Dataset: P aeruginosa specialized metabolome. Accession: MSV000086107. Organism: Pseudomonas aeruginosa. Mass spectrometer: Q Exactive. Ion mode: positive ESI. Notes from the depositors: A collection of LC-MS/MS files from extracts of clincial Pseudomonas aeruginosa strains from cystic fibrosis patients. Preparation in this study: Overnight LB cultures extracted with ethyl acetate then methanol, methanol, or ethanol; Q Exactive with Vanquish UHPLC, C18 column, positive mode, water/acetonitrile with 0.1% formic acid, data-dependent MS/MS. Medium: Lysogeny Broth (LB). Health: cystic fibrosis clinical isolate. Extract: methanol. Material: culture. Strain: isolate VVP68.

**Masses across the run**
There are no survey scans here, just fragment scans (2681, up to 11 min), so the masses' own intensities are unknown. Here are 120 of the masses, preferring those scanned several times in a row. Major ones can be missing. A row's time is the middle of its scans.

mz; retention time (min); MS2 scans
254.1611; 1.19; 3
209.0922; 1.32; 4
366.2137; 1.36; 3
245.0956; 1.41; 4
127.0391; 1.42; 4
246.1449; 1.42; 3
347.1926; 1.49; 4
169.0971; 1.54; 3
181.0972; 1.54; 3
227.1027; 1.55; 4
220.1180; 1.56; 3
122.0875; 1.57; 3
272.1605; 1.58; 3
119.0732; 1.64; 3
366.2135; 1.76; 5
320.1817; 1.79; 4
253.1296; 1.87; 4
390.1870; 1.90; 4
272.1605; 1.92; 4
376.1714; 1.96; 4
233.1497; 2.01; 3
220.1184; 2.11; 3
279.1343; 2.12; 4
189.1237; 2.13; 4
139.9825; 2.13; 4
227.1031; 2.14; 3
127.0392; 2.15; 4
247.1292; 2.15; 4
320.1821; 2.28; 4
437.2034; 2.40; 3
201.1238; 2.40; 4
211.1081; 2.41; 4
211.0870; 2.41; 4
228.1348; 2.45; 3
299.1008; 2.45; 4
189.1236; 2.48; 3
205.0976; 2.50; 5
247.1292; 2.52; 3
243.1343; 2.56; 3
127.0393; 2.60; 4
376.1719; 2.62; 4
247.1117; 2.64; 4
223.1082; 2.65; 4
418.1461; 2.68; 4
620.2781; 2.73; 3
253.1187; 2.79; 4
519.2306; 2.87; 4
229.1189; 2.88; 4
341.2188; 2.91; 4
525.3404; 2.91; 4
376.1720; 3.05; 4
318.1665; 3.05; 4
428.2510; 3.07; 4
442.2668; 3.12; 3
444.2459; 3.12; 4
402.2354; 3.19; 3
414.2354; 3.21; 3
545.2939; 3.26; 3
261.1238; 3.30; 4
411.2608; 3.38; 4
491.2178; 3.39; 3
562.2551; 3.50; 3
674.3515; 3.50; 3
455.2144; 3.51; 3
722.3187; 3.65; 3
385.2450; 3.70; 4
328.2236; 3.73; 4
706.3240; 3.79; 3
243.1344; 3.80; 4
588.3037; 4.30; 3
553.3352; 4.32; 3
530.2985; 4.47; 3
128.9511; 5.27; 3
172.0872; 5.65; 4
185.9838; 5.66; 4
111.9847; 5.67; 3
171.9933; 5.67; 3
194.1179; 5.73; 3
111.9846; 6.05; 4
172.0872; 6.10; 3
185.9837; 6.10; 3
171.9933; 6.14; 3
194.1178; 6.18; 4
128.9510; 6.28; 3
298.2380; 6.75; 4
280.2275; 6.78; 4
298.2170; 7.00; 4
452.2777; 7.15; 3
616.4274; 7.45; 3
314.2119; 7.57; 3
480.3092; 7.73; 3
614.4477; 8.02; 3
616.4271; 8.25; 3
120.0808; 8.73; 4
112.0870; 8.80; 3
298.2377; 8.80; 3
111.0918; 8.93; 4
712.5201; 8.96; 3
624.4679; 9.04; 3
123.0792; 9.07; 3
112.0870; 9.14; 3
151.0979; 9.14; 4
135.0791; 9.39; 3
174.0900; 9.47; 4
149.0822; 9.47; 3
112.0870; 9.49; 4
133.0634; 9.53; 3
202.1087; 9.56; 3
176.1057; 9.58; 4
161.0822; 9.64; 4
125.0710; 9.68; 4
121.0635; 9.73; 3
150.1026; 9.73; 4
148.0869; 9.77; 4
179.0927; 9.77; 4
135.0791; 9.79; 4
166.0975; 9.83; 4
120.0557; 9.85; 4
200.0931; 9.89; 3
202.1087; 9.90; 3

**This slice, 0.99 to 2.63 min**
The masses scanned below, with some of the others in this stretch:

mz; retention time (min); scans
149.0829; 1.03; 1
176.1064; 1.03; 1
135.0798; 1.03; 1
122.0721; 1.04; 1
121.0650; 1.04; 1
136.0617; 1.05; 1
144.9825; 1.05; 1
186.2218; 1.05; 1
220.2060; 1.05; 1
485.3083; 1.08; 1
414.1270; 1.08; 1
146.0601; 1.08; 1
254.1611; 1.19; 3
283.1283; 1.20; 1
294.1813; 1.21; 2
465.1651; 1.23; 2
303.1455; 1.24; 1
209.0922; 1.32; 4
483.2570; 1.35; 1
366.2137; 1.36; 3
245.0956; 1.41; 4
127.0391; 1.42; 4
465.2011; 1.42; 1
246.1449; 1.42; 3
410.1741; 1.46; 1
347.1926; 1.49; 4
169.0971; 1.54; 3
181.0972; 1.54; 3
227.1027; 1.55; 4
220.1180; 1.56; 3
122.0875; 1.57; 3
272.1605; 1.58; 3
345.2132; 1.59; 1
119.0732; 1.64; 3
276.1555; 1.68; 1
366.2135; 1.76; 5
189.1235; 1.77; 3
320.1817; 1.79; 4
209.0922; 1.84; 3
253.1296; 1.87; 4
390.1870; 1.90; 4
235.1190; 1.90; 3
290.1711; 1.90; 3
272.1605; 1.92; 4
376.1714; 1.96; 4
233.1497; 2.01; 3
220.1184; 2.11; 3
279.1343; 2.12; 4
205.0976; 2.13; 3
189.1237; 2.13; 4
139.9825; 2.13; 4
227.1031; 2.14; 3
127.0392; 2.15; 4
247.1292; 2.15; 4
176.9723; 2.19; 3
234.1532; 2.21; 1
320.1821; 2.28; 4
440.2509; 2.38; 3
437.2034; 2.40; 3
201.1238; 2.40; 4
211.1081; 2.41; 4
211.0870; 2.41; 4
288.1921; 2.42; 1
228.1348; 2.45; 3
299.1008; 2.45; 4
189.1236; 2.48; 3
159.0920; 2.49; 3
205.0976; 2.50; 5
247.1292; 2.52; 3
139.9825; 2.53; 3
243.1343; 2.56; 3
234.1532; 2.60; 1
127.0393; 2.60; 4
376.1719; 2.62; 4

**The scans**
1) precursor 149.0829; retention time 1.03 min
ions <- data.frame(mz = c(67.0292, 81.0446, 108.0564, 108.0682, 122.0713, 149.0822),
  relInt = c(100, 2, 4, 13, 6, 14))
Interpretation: Likely formula C7H8N4 ([M+H]+, ion C7H9N4+).
Peaks: 67.0292 = C3H3N2+ | 108.0682 = C6H8N2+• | 122.0713 = C6H8N3+ | 149.0822 = precursor
Structure candidates for C7H8N4 [M+H]+, most likely first: (2,6-dimethylpyrimidin-4-yl)cyanamide, Cc1cc(NC#N)nc(C)n1, p=15% | 5,7-dimethyl-[1,2,4]triazolo[1,5-a]pyrimidine, Cc1cc(C)n2ncnc2n1, p=10% | 5,7-dimethyl-[1,2,4]triazolo[4,3-c]pyrimidine, Cc1cc2nncn2c(C)n1, p=5% | 5,7-Dimethyl-[1,2,4]triazolo[4,3-a]pyrimidine, Cc1cc(C)n2cnnc2n1, p=3% | not listed, p=67%

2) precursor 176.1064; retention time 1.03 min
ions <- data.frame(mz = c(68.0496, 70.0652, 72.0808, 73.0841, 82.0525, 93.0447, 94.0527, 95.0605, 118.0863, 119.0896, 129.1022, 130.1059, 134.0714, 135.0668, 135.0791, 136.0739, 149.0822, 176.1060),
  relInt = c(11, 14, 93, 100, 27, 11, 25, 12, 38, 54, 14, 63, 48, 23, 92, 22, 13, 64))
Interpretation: Ion formula probably C11H14NO+. A better scan would help confirm this.

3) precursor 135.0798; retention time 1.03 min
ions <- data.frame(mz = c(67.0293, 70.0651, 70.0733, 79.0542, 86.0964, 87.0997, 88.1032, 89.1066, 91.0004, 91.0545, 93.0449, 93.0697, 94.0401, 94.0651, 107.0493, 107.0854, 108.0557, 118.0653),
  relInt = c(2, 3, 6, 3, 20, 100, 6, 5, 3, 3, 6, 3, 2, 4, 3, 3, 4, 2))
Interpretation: Low-mass fragments fit 93.0449 C5H5N2+, 86.0964 C5H12N+.

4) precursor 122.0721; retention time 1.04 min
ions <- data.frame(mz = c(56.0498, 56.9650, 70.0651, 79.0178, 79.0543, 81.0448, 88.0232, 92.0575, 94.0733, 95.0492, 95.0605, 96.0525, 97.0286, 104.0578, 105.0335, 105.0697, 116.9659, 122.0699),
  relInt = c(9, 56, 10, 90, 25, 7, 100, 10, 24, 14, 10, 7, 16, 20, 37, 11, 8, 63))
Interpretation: Ion formula C6H8N3+; adduct and structure open. Possibly formed in the source.

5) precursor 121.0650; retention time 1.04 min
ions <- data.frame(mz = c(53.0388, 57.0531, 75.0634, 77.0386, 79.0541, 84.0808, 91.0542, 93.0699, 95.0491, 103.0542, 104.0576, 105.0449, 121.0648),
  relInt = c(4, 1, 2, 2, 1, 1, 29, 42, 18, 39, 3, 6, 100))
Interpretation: Ion formula C8H9O+; adduct and structure open.
Peaks: 53.0388 = C4H5+ | 77.0386 = C6H5+ | 91.0542 = C7H7+ | 93.0699 = C7H9+ | 95.0491 = C6H7O+ | 103.0542 = C8H7+ | 121.0648 = precursor

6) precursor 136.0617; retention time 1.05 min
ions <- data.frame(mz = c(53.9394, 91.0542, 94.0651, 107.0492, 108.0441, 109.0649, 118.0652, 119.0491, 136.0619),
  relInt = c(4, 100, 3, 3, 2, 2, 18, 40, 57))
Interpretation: Ion formula C5H6N5+; adduct and structure open. Much of the strong signal is not assigned to this ion.

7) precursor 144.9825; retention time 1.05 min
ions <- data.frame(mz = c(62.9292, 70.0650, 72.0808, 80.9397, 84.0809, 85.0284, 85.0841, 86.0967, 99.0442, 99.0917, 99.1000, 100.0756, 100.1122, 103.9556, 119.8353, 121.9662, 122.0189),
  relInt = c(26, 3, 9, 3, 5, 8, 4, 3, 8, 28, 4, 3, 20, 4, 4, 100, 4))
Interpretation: Reads as inorganic or metal-containing ion. A better scan would help confirm this.

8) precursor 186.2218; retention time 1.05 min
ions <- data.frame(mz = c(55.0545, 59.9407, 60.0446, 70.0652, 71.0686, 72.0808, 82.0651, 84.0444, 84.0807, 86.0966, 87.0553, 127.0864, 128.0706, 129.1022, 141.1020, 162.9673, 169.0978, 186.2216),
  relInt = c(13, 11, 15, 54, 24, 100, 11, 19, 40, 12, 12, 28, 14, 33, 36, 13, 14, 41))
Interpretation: Ion formula probably C12H28N+.

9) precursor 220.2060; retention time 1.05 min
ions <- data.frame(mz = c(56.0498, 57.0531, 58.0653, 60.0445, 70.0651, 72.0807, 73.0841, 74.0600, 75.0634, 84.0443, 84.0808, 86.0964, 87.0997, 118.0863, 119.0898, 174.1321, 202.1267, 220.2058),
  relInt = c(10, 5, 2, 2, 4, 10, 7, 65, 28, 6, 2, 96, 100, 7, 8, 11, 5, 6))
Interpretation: Low-mass fragments fit 86.0964 C5H12N+, 72.0807 C4H10N+, 56.0498 C3H6N+.

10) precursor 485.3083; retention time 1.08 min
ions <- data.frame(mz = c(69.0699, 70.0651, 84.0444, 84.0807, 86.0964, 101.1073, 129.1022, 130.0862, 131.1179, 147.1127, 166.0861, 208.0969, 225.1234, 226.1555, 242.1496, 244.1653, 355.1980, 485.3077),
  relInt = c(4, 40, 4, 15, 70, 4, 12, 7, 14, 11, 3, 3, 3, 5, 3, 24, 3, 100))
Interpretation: Likely formula C22H40N6O6 ([M+H]+, ion C22H41N6O6+).
Peaks: 69.0699 = C5H9+ | 70.0651 = C4H8N+ | 84.0444 = C4H6NO+ | 84.0807 = C5H10N+ | 86.0964 = C5H12N+ | 101.1073 = C5H13N2+ | 129.1022 = C6H13N2O+ | 130.0862 = C6H12NO2+ | 131.1179 = C6H15N2O+ | 147.1127 = C6H15N2O2+ | 208.0969 = C11H14NO3+ | 226.1555 = C11H20N3O2+ | 244.1653 = C11H22N3O3+ | 355.1980 = C16H27N4O5+ | 485.3077 = precursor
Structure candidates for C22H40N6O6 [M+H]+, most likely first: CCC(C)C(N)C(=O)NC(CCC(N)=O)C(=O)N1CCCC1C(=O)NC(CCCCN)C(=O)O (in silico), p=17% | CC(C)CC(N)C(=O)NC(CCC(N)=O)C(=O)N1CCCC1C(=O)NC(CCCCN)C(=O)O (in silico), p=3% | not listed, p=80%

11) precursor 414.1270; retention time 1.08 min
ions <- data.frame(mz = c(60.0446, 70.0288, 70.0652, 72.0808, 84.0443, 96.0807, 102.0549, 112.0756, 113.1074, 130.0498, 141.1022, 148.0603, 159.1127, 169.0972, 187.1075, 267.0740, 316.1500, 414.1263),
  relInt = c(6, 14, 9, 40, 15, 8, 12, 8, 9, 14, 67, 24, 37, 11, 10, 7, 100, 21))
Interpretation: Likely formula C13H24N3O10P ([M+H]+, ion C13H25N3O10P+).
Peaks: 60.0446 = C2H6NO+ | 70.0288 = C3H4NO+ | 70.0652 = C4H8N+ | 72.0808 = C4H10N+ | 84.0443 = C4H6NO+ | 96.0807 = C6H10N+ | 102.0549 = C4H8NO2+ | 112.0756 = C6H10NO+ | 113.1074 = C6H13N2+ | 130.0498 = C5H8NO3+ | 141.1022 = C7H13N2O+ | 148.0603 = C5H10NO4+ | 159.1127 = C7H15N2O2+ | 169.0972 = C8H13N2O2+ | 187.1075 = C8H15N2O3+ | 267.0740 = C8H16N2O6P+ | 316.1500 = C13H22N3O6+ | 414.1263 = precursor
Structure candidates for C13H24N3O10P [M+H]+, most likely first: CC(C)C(NC(=O)C(N)COP(=O)(O)O)C(=O)NC(CCC(=O)O)C(=O)O (in silico), p=21% | not listed, p=79%

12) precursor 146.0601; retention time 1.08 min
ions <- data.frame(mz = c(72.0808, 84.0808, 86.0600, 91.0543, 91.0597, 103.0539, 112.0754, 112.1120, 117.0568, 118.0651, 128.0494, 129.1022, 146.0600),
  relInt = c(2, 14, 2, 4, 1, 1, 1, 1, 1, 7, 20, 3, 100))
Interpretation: Ion formula C9H8NO+; adduct and structure open. Possibly formed in the source.
Peaks: 91.0543 = C7H7+ | 118.0651 = C8H8N+ | 128.0494 = C9H6N+ | 146.0600 = precursor

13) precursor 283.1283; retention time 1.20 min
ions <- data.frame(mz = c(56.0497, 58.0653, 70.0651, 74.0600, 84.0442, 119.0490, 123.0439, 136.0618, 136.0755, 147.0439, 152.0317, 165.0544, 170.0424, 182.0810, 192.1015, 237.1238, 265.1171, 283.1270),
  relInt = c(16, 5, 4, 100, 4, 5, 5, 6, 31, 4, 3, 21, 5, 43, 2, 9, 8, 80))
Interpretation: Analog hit: Ser-Tyr | NC(CO)C(=O)NC(Cc1ccc(O)cc1)C(=O)O | [M+H]+ | delta +14.0157 | +CH2. Likely C13H18N2O5, observed as [M+H]+. Most simply one more CH2 (methylated form or homolog), position undetermined. The scaffold is a hypothesis.
Peaks: 74.0600 = C3H8NO+ | 119.0490 = C8H7O+ | 123.0439 = C7H7O2+ | 136.0755 = C8H10NO+ | 147.0439 = C9H7O2+ | 165.0544 = C9H9O3+ | 182.0810 = C9H12NO3+ | 192.1015 = C11H14NO2+ | 237.1238 = C12H17N2O3+ | 283.1270 = precursor

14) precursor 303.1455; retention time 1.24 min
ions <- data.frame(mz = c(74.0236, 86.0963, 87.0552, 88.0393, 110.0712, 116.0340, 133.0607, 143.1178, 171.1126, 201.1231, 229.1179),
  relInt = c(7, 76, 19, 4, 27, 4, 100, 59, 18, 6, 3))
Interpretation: Level 4: C15H18N4O3 | [M+H]+.
Peaks: 74.0236 = C2H4NO2+ | 86.0963 = C5H12N+ | 87.0552 = C3H7N2O+ | 88.0393 = C3H6NO2+ | 110.0712 = C5H8N3+ | 133.0607 = C4H9N2O3+ | 143.1178 = C7H15N2O+ | 171.1126 = C8H15N2O2+

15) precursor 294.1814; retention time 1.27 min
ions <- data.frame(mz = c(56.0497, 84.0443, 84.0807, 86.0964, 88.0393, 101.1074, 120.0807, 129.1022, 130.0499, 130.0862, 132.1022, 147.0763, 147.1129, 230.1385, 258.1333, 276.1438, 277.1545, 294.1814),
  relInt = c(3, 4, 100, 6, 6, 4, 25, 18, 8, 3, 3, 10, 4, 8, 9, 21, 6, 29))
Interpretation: Ion formula C15H24N3O3+; adduct and structure open.
Peaks: 84.0807 = C5H10N+ | 86.0964 = C5H12N+ | 88.0393 = C3H6NO2+ | 120.0807 = C8H10N+ | 129.1022 = C6H13N2O+ | 130.0499 = C5H8NO3+ | 147.0763 = C5H11N2O3+ | 147.1129 = C6H15N2O2+ | 277.1545 = C15H21N2O3+ | 294.1814 = precursor

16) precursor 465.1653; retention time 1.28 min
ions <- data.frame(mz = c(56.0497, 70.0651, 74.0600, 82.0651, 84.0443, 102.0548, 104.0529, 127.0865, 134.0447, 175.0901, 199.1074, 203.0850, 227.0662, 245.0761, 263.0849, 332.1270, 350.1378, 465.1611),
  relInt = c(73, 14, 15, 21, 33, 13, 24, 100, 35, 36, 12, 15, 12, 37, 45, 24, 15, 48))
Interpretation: Likely formula C17H28N4O9S ([M+H]+, ion C17H29N4O9S+). Likely class: Polypeptides.
Peaks: 56.0497 = C3H6N+ | 70.0651 = C4H8N+ | 74.0600 = C3H8NO+ | 82.0651 = C5H8N+ | 84.0443 = C4H6NO+ | 102.0548 = C4H8NO2+ | 104.0529 = C4H10NS+ | 127.0865 = C6H11N2O+ | 134.0447 = C4H8NO4+ | 175.0901 = C7H15N2OS+ | 199.1074 = C9H15N2O3+ | 227.0662 = C9H11N2O5+ | 245.0761 = C9H13N2O6+ | 332.1270 = C13H22N3O5S+ | 350.1378 = C13H24N3O6S+ | 465.1611 = precursor
Structure candidates for C17H28N4O9S [M+H]+, most likely first: CSCCC(NC(=O)C(C)N)C(=O)NC(CCC(=O)O)C(=O)NC(CC(=O)O)C(=O)O (in silico), p=11% | not listed, p=89%

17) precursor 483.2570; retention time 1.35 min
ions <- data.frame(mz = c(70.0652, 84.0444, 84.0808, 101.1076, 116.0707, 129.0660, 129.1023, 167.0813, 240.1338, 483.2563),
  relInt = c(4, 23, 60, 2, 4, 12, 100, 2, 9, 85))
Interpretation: Ion formula C21H35N6O7+; adduct and structure open.
Peaks: 70.0652 = C4H8N+ | 84.0444 = C4H6NO+ | 84.0808 = C5H10N+ | 129.0660 = C5H9N2O2+ | 129.1023 = C6H13N2O+ | 240.1338 = C11H18N3O3+ | 483.2563 = precursor

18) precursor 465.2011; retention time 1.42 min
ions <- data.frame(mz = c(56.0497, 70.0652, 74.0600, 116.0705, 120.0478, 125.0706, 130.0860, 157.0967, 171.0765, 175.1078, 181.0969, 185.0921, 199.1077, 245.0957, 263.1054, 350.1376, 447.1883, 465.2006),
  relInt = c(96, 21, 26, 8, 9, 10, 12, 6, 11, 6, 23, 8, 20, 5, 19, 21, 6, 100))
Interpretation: Likely formula C18H32N4O8S ([M+H]+, ion C18H33N4O8S+).
Peaks: 56.0497 = C3H6N+ | 70.0652 = C4H8N+ | 74.0600 = C3H8NO+ | 116.0705 = C5H10NO2+ | 120.0478 = C4H10NOS+ | 125.0706 = C6H9N2O+ | 130.0860 = C6H12NO2+ | 157.0967 = C7H13N2O2+ | 171.0765 = C7H11N2O3+ | 175.1078 = C7H15N2O3+ | 181.0969 = C9H13N2O2+ | 185.0921 = C8H13N2O3+ | 199.1077 = C9H15N2O3+ | 263.1054 = C10H19N2O4S+ | 350.1376 = C13H24N3O6S+ | 465.2006 = precursor
Structure candidates for C18H32N4O8S [M+H]+, most likely first: CC(O)C(N)C(=O)NC(C(=O)NC(CCS(C)=O)C(=O)N1CCCC1C(=O)O)C(C)O (in silico), p=13% | not listed, p=87%

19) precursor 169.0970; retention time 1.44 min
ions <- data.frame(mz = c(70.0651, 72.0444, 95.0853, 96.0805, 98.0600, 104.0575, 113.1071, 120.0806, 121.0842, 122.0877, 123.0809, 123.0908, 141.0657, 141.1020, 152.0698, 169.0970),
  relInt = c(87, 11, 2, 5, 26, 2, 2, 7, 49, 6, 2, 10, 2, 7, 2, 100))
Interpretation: Likely formula C8H12N2O2 ([M+H]+, ion C8H13N2O2+).
Peaks: 70.0651 = C4H8N+ | 72.0444 = C3H6NO+ | 96.0805 = C6H10N+ | 98.0600 = C5H8NO+ | 141.1020 = C7H13N2O+ | 169.0970 = precursor
Structure candidates for C8H12N2O2 [M+H]+, most likely first: Cyclo(-Ala-Pro), CC1N=C(O)C2CCCN2C1=O, p=48% | not listed, p=52%

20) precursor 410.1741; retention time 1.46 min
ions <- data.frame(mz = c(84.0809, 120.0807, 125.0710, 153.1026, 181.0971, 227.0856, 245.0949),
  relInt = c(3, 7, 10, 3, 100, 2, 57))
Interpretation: Likely formula C19H27N3O5S ([M+H]+, ion C19H28N3O5S+).
Peaks: 120.0807 = C8H10N+ | 125.0710 = C6H9N2O+ | 181.0971 = C9H13N2O2+ | 245.0949 = C10H17N2O3S+
Structure candidates for C19H27N3O5S [M+H]+, most likely first: CS(=O)CCC(NC(=O)C1CCCN1)C(=O)NC(Cc1ccccc1)C(=O)O (in silico), p=15% | CS(=O)CCC(N)C(=O)N1CCCC1C(=O)NC(Cc1ccccc1)C(=O)O (in silico), p=5% | not listed, p=80%

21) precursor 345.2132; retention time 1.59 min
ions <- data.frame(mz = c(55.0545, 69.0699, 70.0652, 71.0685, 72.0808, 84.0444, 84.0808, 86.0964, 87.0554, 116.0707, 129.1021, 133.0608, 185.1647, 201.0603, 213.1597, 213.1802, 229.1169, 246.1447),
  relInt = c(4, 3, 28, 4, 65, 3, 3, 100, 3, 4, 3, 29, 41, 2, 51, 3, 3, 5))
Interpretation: Likely formula C15H28N4O5 ([M+H]+, ion C15H29N4O5+).
Peaks: 70.0652 = C4H8N+ | 72.0808 = C4H10N+ | 86.0964 = C5H12N+ | 133.0608 = C4H9N2O3+ | 185.1647 = C10H21N2O+ | 213.1597 = C11H21N2O2+ | 246.1447 = C10H20N3O4+
Structure candidates for C15H28N4O5 [M+H]+, most likely first: Val-Leu-Asn, CC(C)CC(NC(=O)C(N)C(C)C)C(=O)NC(CC(N)=O)C(=O)O, p=21% | Val-Ile-Asn, CCC(C)C(NC(=O)C(N)C(C)C)C(=O)NC(CC(N)=O)C(=O)O, p=8% | not listed, p=71%

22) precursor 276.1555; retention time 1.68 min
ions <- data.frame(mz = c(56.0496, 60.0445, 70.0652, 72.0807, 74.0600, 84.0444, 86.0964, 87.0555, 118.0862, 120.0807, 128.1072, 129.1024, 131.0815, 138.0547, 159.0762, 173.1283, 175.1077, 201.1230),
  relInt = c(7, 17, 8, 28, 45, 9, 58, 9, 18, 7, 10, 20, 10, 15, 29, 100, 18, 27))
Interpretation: Likely formula C11H21N3O5 ([M+H]+, ion C11H22N3O5+).
Peaks: 56.0496 = C3H6N+ | 60.0445 = C2H6NO+ | 70.0652 = C4H8N+ | 72.0807 = C4H10N+ | 74.0600 = C3H8NO+ | 84.0444 = C4H6NO+ | 86.0964 = C5H12N+ | 87.0555 = C3H7N2O+ | 118.0862 = C5H12NO2+ | 120.0807 = C8H10N+ | 128.1072 = C7H14NO+ | 129.1024 = C6H13N2O+ | 131.0815 = C5H11N2O2+ | 138.0547 = C7H8NO2+ | 159.0762 = C6H11N2O3+ | 173.1283 = C8H17N2O2+ | 175.1077 = C7H15N2O3+ | 201.1230 = C9H17N2O3+

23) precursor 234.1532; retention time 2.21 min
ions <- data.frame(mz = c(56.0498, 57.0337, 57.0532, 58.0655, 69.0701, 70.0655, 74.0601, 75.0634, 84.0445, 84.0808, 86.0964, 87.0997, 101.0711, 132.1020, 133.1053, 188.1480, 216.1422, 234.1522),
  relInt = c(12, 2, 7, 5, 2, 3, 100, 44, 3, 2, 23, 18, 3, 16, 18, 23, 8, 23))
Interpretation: [M+H]+ of C10H20N2O4; a weak lead is Ile-Thr, CCC(C)C(N)C(=O)NC(C(=O)O)C(C)O or something close to it. What was isolated is the M+1 isotope of that ion.

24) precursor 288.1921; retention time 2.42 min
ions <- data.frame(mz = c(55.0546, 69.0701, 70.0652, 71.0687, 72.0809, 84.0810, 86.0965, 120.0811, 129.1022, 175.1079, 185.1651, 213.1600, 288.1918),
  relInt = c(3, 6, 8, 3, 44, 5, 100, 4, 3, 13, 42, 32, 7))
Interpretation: Likely formula C13H25N3O4 ([M+H]+, ion C13H26N3O4+).
Peaks: 69.0701 = C5H9+ | 70.0652 = C4H8N+ | 72.0809 = C4H10N+ | 84.0810 = C5H10N+ | 86.0965 = C5H12N+ | 175.1079 = C7H15N2O3+ | 185.1651 = C10H21N2O+ | 213.1600 = C11H21N2O2+ | 288.1918 = precursor
Structure candidates for C13H25N3O4 [M+H]+, most likely first: Ile-Val-Gly, CCC(C)C(N)C(=O)NC(C(=O)NCC(=O)O)C(C)C, p=43% | Val-Ile-Gly, CCC(C)C(NC(=O)C(N)C(C)C)C(=O)NCC(=O)O, p=4% | not listed, p=53%

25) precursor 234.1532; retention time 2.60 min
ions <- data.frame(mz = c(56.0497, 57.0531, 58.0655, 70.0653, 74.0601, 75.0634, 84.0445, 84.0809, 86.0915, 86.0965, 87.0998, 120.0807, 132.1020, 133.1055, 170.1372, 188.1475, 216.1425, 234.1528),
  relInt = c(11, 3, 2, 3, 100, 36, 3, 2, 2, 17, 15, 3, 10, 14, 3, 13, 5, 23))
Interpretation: [M+H]+ of C10H20N2O4; a weak lead is Ile-Thr, CCC(C)C(N)C(=O)NC(C(=O)O)C(C)O or something close to it. What was isolated is the M+1 isotope of that ion.

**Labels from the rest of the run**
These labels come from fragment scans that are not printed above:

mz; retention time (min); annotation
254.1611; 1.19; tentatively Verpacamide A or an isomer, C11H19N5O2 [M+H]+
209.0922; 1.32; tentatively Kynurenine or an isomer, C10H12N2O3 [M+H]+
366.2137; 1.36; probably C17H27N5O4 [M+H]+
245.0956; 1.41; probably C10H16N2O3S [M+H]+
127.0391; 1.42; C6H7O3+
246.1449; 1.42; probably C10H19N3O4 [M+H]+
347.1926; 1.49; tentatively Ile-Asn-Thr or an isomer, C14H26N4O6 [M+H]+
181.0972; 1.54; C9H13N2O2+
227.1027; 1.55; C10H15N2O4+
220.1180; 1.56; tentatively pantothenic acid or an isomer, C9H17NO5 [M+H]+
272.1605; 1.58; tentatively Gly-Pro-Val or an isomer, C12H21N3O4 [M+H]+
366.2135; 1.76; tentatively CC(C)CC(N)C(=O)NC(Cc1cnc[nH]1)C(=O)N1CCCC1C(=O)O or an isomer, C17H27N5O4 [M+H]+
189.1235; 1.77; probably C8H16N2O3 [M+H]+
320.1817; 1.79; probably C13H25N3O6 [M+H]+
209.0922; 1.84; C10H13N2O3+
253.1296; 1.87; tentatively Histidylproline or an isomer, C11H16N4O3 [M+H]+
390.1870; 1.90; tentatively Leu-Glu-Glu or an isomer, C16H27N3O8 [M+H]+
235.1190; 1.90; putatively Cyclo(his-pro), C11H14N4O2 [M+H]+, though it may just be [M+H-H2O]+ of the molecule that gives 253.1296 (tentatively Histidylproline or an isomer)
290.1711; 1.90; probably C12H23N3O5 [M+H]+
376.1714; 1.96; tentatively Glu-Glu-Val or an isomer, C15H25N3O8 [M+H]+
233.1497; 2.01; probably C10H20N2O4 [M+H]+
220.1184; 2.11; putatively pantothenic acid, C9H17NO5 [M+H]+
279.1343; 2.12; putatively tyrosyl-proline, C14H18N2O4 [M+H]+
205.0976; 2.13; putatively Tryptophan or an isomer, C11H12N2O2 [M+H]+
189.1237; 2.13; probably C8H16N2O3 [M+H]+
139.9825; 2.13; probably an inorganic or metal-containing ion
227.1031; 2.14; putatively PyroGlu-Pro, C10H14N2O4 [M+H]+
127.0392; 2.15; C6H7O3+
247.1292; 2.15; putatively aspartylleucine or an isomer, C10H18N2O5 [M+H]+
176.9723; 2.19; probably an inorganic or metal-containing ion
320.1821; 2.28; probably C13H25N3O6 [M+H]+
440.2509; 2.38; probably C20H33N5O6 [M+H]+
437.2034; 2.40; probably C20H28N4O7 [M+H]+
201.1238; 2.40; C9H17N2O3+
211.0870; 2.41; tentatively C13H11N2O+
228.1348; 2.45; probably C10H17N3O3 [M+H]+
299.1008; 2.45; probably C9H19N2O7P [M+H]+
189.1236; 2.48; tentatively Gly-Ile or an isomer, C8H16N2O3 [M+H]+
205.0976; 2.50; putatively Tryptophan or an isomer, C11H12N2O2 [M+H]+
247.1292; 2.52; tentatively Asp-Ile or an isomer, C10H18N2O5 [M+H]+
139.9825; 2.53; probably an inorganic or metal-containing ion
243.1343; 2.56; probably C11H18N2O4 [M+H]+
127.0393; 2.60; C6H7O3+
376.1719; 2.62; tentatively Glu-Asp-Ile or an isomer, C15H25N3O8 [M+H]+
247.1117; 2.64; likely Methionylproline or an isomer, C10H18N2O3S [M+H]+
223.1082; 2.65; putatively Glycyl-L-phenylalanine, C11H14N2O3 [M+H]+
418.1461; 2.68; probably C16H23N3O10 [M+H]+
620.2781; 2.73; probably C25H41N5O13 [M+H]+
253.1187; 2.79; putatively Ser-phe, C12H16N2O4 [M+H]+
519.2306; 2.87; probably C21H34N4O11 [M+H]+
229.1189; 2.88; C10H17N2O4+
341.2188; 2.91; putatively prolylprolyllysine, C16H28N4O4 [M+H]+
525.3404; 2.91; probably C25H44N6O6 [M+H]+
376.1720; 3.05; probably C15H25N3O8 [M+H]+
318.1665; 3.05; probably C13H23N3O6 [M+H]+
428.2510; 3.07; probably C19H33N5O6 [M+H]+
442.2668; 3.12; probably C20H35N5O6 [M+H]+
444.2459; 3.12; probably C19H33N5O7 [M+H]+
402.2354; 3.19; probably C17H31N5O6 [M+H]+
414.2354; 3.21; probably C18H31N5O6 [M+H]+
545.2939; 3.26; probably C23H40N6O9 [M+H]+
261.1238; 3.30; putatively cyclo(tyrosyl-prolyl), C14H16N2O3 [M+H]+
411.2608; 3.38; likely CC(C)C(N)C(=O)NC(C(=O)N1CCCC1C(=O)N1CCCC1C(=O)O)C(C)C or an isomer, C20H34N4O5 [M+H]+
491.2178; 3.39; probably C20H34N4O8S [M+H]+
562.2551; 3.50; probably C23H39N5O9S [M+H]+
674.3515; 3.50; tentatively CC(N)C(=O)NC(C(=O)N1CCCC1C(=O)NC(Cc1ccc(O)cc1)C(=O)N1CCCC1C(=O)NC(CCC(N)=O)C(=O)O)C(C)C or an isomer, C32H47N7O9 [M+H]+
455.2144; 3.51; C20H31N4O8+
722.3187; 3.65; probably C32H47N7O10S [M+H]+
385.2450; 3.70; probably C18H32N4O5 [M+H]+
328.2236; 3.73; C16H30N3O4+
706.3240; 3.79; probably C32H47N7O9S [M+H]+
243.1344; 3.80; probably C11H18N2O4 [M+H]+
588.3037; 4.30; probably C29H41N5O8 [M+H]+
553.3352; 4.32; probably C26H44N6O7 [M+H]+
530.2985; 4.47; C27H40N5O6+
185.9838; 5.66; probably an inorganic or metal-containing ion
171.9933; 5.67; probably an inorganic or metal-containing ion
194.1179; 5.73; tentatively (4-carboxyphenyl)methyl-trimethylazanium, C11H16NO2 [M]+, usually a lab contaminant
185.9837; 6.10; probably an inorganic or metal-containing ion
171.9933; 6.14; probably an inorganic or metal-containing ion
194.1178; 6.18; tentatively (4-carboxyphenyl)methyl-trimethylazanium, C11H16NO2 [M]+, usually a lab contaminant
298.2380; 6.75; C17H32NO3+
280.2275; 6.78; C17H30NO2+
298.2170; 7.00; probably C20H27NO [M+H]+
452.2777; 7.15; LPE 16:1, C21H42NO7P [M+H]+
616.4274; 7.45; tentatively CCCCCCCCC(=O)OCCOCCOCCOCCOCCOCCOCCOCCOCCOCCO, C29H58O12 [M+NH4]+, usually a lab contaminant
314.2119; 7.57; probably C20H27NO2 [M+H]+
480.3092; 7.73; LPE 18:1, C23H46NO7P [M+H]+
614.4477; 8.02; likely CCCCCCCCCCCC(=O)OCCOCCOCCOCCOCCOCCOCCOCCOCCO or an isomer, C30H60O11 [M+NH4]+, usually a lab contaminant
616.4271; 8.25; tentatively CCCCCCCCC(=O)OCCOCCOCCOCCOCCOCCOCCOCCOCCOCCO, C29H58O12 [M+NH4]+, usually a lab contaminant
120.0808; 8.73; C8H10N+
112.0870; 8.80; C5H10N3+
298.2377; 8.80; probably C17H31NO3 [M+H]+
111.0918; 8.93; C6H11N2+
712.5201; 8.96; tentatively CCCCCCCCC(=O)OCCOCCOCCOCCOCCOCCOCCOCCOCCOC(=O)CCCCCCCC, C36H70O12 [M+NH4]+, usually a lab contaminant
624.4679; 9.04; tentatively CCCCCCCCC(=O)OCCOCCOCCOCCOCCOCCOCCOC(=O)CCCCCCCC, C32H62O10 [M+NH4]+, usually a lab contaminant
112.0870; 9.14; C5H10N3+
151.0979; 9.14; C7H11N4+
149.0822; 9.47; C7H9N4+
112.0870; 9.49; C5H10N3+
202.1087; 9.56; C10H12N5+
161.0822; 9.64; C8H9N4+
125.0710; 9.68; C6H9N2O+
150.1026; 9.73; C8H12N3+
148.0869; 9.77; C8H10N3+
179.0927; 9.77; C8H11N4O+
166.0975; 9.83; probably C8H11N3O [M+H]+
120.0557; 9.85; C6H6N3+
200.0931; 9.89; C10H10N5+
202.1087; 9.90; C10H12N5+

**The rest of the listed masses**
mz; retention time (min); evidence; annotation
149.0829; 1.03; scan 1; probably C7H8N4 [M+H]+
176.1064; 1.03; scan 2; tentatively C11H14NO+
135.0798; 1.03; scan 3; unknown
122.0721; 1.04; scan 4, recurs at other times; probably C6H8N3+ (perhaps background, or a peak's tail)
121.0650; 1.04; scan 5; C8H9O+
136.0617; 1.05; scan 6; probably C5H6N5+ (the spectrum may be mixed)
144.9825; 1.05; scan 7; probably an inorganic or metal-containing ion
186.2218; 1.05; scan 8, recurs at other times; tentatively C12H28N+ (perhaps background, or a peak's tail)
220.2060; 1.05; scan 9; unknown
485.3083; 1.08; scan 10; probably C22H40N6O6 [M+H]+
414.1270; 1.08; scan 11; probably C13H24N3O10P [M+H]+
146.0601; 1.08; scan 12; C9H8NO+
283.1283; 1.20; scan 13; probably C13H18N2O5 [M+H]+
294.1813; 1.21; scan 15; C15H24N3O3+
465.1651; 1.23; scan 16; probably C17H28N4O9S [M+H]+
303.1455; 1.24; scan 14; probably C15H18N4O3 [M+H]+
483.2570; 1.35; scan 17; C21H35N6O7+
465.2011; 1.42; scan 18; probably C18H32N4O8S [M+H]+
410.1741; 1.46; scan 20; probably C19H27N3O5S [M+H]+
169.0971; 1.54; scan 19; probably C8H12N2O2 [M+H]+
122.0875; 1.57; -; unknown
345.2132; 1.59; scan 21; probably C15H28N4O5 [M+H]+
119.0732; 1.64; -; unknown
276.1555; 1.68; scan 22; probably C11H21N3O5 [M+H]+
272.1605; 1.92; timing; probably [M+H-H2O]+ of the molecule that gives 290.1711 (C12H23N3O5)
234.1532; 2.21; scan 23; perhaps an isotope peak of C10H21N2O4+
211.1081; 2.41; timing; probably [M+H-NH3]+ of the molecule that gives 228.1348 (C10H17N3O3)
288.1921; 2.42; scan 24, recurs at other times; probably C13H25N3O4 [M+H]+ (perhaps background, or a peak's tail)
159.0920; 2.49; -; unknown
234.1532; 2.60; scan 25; perhaps an isotope peak of C10H21N2O4+
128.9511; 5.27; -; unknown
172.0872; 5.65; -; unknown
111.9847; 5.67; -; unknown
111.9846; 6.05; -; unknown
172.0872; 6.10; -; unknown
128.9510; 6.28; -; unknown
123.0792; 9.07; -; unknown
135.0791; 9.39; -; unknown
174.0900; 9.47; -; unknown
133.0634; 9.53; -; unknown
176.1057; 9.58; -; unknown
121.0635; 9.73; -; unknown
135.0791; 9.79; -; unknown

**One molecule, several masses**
- At 1.90 min, 2 masses probably come from one molecule, C12H23N3O5: 290.1711 [M+H]+ and 272.1605 [M+H-H2O]+.
- At 2.45 min, 2 masses probably come from one molecule, C10H17N3O3: 228.1348 [M+H]+ and 211.1081 [M+H-NH3]+.